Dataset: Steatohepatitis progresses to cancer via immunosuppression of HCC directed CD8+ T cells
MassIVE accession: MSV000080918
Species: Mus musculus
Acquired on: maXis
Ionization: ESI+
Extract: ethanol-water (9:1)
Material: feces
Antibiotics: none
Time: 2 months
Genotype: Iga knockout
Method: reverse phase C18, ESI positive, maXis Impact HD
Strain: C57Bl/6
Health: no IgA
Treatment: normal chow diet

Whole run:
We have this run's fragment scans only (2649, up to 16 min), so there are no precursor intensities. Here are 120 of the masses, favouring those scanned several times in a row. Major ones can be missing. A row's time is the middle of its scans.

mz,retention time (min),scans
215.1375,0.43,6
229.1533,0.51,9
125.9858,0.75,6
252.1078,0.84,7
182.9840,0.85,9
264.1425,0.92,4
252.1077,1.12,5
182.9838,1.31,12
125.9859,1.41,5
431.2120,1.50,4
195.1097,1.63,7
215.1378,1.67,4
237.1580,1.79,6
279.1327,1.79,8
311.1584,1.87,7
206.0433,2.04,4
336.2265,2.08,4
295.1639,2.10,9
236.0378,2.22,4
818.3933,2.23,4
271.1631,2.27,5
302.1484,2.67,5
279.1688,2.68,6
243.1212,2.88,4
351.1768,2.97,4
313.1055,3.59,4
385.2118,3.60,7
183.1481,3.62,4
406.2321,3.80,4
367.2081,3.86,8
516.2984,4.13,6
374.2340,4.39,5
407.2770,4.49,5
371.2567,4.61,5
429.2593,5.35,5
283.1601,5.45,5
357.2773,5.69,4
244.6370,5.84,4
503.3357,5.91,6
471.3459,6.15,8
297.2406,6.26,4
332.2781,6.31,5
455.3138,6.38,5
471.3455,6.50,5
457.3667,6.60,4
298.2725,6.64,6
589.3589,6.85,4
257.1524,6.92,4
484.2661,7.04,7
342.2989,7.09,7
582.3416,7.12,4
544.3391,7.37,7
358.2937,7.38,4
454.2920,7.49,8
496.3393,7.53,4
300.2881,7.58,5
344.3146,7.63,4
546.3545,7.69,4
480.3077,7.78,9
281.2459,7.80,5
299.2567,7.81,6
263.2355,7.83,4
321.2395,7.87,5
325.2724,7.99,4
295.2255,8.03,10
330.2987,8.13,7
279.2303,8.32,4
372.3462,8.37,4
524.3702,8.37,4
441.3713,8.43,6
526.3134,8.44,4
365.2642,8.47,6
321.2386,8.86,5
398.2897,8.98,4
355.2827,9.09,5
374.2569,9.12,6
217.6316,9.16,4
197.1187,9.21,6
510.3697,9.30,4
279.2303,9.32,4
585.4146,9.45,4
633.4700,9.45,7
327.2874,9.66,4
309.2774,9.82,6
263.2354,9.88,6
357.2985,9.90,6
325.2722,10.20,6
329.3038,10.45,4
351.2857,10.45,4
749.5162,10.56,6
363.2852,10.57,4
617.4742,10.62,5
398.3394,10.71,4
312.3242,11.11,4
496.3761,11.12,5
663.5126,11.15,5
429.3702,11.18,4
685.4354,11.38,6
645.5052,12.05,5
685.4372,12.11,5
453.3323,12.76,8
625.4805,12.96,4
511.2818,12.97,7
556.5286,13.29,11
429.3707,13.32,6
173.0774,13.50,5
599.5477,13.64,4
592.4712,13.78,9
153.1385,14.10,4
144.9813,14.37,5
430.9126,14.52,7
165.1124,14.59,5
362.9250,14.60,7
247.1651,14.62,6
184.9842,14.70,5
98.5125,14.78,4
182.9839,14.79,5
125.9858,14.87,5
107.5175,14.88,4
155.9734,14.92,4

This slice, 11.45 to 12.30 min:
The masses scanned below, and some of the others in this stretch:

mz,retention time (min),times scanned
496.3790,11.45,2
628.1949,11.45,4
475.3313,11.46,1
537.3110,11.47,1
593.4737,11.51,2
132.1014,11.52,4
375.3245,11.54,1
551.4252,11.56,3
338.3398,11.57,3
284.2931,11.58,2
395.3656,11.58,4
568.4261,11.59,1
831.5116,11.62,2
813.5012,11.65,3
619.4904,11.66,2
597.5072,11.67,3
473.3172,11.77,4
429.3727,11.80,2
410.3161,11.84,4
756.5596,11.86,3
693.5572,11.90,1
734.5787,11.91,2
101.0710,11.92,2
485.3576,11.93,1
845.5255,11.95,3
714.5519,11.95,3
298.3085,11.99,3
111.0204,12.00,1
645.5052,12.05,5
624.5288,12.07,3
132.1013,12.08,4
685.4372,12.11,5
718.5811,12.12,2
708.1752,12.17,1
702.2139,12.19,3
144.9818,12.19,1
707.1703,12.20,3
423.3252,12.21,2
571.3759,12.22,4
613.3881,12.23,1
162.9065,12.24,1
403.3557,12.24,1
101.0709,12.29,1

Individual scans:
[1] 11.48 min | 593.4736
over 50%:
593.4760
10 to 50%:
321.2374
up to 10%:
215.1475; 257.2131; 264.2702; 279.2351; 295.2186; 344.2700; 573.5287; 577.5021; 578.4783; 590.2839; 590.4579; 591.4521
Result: Tentative composition C36H65O6+. This ion alone may not settle the call.

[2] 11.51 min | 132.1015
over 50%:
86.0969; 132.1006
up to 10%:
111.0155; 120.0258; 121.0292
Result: Tentatively Leucine, CC(C)CC(N)C(=O)O or a related isomer (C6H13NO2, [M+H]+). Class: Carboxylic acids and derivatives.
Assigned peaks: m/z 132.1006 precursor | m/z 86.0969 C5H12N+ (loss of CH2O2)

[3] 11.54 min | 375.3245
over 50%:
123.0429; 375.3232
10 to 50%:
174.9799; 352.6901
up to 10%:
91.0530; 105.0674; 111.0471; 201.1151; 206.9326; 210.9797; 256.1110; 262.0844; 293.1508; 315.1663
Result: C25H43O2+; most likely C25H42O2 as [M+H]+. No structure assigned. A better scan would help confirm this.
Chance of each structure for C25H42O2 [M+H]+: 2-nonadecylcyclohexa-2,5-diene-1,4-dione, CCCCCCCCCCCCCCCCCCCC1=CC(=O)C=CC1=O, p=0.21 | 2-nonadec-1-enylbenzene-1,3-diol, CCCCCCCCCCCCCCCCCC=Cc1c(O)cccc1O, p=0.14 | 2-(4,8,12-trimethyltridecyl)-3,4-dihydro-2H-chromen-6-ol, CC(C)CCCC(C)CCCC(C)CCCC1CCc2cc(O)ccc2O1, p=0.03 | none of these, p=0.62
Assigned peaks: m/z 375.3232 precursor | m/z 123.0429 C7H7O2+ | m/z 91.0530 C7H7+

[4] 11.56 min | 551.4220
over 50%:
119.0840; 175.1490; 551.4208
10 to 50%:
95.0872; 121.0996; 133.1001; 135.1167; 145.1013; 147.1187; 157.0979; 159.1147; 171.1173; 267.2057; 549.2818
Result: Tentative composition C40H55O+.
Assigned peaks: m/z 551.4208 precursor | m/z 171.1173 C13H15+ | m/z 159.1147 C12H15+ | m/z 145.1013 C11H13+ | m/z 135.1167 C10H15+ | m/z 133.1001 C10H13+ | m/z 121.0996 C9H13+ | m/z 119.0840 C9H11+

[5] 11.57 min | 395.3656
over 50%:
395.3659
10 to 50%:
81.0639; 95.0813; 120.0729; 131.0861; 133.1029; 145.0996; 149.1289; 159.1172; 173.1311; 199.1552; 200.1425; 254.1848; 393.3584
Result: Tentative composition C29H47+.

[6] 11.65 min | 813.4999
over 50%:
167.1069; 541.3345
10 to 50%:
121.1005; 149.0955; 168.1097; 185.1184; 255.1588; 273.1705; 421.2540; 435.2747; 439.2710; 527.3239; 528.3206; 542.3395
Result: Tentative composition C43H73O14+.
Assigned peaks: m/z 541.3345 C29H49O9+ | m/z 527.3239 C28H47O9+ | m/z 439.2710 C24H39O7+ | m/z 435.2747 C25H39O6+ | m/z 273.1705 C14H25O5+ | m/z 255.1588 C14H23O4+ | m/z 167.1069 C10H15O2+ | m/z 149.0955 C10H13O+ | m/z 121.1005 C9H13+

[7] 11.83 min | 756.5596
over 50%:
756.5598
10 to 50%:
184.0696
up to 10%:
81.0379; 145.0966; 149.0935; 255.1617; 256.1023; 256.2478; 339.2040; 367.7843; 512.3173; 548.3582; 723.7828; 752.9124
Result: Tentatively the lipid SM 36:5;O3 (C41H75N2O7P, [M+NH4]+). A better scan would help confirm this.
Assigned peaks: m/z 756.5598 precursor | m/z 512.3173 C26H47N3O5P+ | m/z 256.1023 C7H19N3O5P+ | m/z 184.0696 C7H10N3O3+ | m/z 145.0966 C6H13N2O2+

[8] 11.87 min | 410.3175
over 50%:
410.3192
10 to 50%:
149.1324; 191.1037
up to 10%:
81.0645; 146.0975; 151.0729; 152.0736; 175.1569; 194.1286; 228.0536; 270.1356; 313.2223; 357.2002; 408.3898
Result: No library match. No formula scored well. Low-mass fragments fit 149.1324 C11H17+.

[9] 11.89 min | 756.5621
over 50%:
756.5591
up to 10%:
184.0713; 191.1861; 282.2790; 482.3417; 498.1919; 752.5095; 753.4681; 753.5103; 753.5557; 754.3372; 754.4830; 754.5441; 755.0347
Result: Tentative composition C41H79N3O7P+. A better scan would help confirm this.

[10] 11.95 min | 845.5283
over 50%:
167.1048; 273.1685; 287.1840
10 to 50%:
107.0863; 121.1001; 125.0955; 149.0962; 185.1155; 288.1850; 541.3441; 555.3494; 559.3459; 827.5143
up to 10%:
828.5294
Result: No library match. No formula scored well. Precursor loses H2O to 827.5143. Low-mass fragments fit 107.0863 C8H11+.

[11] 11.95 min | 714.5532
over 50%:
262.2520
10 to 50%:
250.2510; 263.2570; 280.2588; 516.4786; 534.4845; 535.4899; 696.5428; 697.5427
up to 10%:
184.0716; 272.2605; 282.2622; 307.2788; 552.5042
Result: Tentatively the lipid HexCer 34:2;O3 (C40H75NO9, [M+H]+).
Assigned peaks: m/z 696.5428 C40H74NO8+ (loss of H2O) | m/z 534.4845 C34H64NO3+ | m/z 516.4786 C34H62NO2+ | m/z 262.2520 C18H32N+ | m/z 250.2510 C17H32N+

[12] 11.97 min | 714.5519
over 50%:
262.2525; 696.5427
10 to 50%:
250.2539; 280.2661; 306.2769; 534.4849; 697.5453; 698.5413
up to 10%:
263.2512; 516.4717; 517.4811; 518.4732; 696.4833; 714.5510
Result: Tentatively the lipid HexCer 34:2;O3 (C40H75NO9, [M+H]+).
Assigned peaks: m/z 714.5510 precursor | m/z 696.5427 C40H74NO8+ (loss of H2O) | m/z 534.4849 C34H64NO3+ | m/z 517.4811 C31H65O5+ | m/z 516.4717 C34H62NO2+ | m/z 306.2769 C20H36NO+ | m/z 262.2525 C18H32N+ | m/z 250.2539 C17H32N+

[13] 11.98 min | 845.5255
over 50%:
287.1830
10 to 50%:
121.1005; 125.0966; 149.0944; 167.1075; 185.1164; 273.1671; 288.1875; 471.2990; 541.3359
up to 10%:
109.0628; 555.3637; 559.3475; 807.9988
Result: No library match. No formula scored well. Low-mass fragments fit 125.0966 C8H13O+.

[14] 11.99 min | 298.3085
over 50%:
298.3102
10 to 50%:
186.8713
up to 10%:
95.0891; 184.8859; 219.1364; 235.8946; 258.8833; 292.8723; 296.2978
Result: Tentative composition C19H40NO+.

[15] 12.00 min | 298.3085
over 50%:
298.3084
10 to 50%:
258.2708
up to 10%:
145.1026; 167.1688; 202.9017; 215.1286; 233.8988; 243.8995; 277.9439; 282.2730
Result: Tentative composition C19H40NO+.

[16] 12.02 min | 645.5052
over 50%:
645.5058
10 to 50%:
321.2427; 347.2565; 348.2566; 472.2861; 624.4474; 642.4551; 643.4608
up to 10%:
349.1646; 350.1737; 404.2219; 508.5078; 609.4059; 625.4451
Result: Tentative composition C38H70NaO6+.

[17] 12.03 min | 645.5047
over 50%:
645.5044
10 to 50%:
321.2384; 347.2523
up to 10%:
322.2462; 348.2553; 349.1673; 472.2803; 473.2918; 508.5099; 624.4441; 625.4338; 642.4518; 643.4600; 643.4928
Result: Tentative composition C38H70NaO6+.

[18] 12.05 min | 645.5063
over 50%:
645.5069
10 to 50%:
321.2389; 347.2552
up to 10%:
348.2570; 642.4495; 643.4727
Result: Tentative composition C38H70NaO6+.
Chance of each structure for C38H70O6 [M+Na]+: CCCCCCCCC1OC1CCCCCCCC(=O)OCCOC(=O)CCCCCCCC1OC1CCCCCCCC, p=0.16 | CCCCCCC(O)CC=CCCCCCCCC(=O)OCCOC(=O)CCCCCCCC=CCC(O)CCCCCC, p=0.14 | none of these, p=0.70

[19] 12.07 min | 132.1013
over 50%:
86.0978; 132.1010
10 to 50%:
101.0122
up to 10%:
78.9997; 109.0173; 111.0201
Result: Ion formula C6H14NO2+; adduct and structure open.

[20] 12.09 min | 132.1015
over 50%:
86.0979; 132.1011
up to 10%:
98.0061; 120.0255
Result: Ion formula C6H14NO2+; adduct and structure open.

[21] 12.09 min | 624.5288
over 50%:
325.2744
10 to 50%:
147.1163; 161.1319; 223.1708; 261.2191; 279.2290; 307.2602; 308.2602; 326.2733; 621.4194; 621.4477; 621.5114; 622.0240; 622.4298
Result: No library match. No formula scored well. Low-mass fragments fit 161.1319 C12H17+, 147.1163 C11H15+.

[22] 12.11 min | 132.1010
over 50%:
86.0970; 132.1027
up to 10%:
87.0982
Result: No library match. Ranked ion formulas (unconfirmed): C6H14NO2+ 0.58. The first would be C6H13NO2 as [M+H]+. Low-mass fragments fit 86.0970 C5H12N+.

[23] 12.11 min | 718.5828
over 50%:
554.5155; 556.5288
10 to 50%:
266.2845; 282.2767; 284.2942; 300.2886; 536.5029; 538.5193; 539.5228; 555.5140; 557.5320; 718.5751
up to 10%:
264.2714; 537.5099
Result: C40H80NO9+; most likely C40H79NO9 as [M+H]+. No structure assigned.
Assigned peaks: m/z 718.5751 precursor | m/z 556.5288 C34H70NO4+ | m/z 555.5140 C38H67O2+ | m/z 554.5155 C34H68NO4+ | m/z 538.5193 C34H68NO3+ | m/z 536.5029 C34H66NO3+ | m/z 300.2886 C18H38NO2+ | m/z 284.2942 C18H38NO+ | m/z 282.2767 C18H36NO+ | m/z 266.2845 C18H36N+

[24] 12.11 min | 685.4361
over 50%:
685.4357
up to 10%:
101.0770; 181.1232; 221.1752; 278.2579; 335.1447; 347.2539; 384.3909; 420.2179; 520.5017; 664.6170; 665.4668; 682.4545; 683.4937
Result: Ion formula C42H63NaO4P+; adduct and structure open. This ion alone may not settle the call.

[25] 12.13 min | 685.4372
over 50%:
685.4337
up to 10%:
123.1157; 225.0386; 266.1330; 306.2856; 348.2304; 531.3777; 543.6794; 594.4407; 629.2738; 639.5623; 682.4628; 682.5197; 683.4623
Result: Ion formula C42H63NaO4P+; adduct and structure open. This ion alone may not settle the call.

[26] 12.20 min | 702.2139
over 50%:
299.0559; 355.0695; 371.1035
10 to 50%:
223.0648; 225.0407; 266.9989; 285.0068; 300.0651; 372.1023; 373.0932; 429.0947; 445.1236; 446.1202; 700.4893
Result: Likely siloxane background ion. A better scan would help confirm this.

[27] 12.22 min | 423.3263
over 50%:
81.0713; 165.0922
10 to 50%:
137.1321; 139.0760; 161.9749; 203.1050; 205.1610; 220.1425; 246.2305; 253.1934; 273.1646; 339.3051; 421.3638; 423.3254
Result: Tentative composition C29H43O2+.

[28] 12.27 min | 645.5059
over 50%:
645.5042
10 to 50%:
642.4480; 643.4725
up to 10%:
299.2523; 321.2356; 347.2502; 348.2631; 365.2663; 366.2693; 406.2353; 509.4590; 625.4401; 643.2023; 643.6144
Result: Tentative composition C40H69O6+. A better scan would help confirm this.

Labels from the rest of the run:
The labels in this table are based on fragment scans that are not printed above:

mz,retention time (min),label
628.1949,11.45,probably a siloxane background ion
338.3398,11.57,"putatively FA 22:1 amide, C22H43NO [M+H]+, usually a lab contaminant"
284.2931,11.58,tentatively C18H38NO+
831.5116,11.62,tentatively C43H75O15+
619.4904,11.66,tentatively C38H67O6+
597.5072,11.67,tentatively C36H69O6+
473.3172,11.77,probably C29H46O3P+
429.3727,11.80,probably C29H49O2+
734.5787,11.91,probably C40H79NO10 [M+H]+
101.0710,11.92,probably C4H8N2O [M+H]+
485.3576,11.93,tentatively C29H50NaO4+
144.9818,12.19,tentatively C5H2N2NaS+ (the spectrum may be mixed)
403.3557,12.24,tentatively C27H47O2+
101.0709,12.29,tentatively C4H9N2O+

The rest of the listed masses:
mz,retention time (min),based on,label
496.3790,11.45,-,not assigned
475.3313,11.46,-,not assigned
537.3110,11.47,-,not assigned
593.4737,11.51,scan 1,tentatively C36H65O6+
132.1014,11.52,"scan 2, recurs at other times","tentatively Leucine or an isomer, C6H13NO2 [M+H]+ (perhaps background, or a peak's tail)"
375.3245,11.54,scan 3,probably C25H42O2 [M+H]+
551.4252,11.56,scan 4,tentatively C40H55O+
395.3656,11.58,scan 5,tentatively C29H47+
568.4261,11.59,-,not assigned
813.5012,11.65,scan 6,tentatively C43H73O14+
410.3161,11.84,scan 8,not assigned
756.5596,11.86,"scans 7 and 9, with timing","tentatively SM 36:5;O3, C41H75N2O7P [M+NH4]+, though it may just be [M+Na]+ of the molecule that gives 734.5787 (C40H79NO10)"
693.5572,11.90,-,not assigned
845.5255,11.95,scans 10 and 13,not assigned
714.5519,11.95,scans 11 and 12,"tentatively HexCer 34:2;O3, C40H75NO9 [M+H]+"
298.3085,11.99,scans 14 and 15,tentatively C19H40NO+
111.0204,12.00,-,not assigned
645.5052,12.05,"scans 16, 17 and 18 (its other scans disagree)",tentatively C38H70NaO6+
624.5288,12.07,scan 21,not assigned
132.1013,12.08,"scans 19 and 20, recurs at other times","probably C6H14NO2+ (perhaps background, or a peak's tail)"
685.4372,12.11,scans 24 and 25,probably C42H63NaO4P+
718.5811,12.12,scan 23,probably C40H79NO9 [M+H]+
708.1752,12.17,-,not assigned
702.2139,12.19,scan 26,probably a siloxane background ion
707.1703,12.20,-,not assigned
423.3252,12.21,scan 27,tentatively C29H43O2+
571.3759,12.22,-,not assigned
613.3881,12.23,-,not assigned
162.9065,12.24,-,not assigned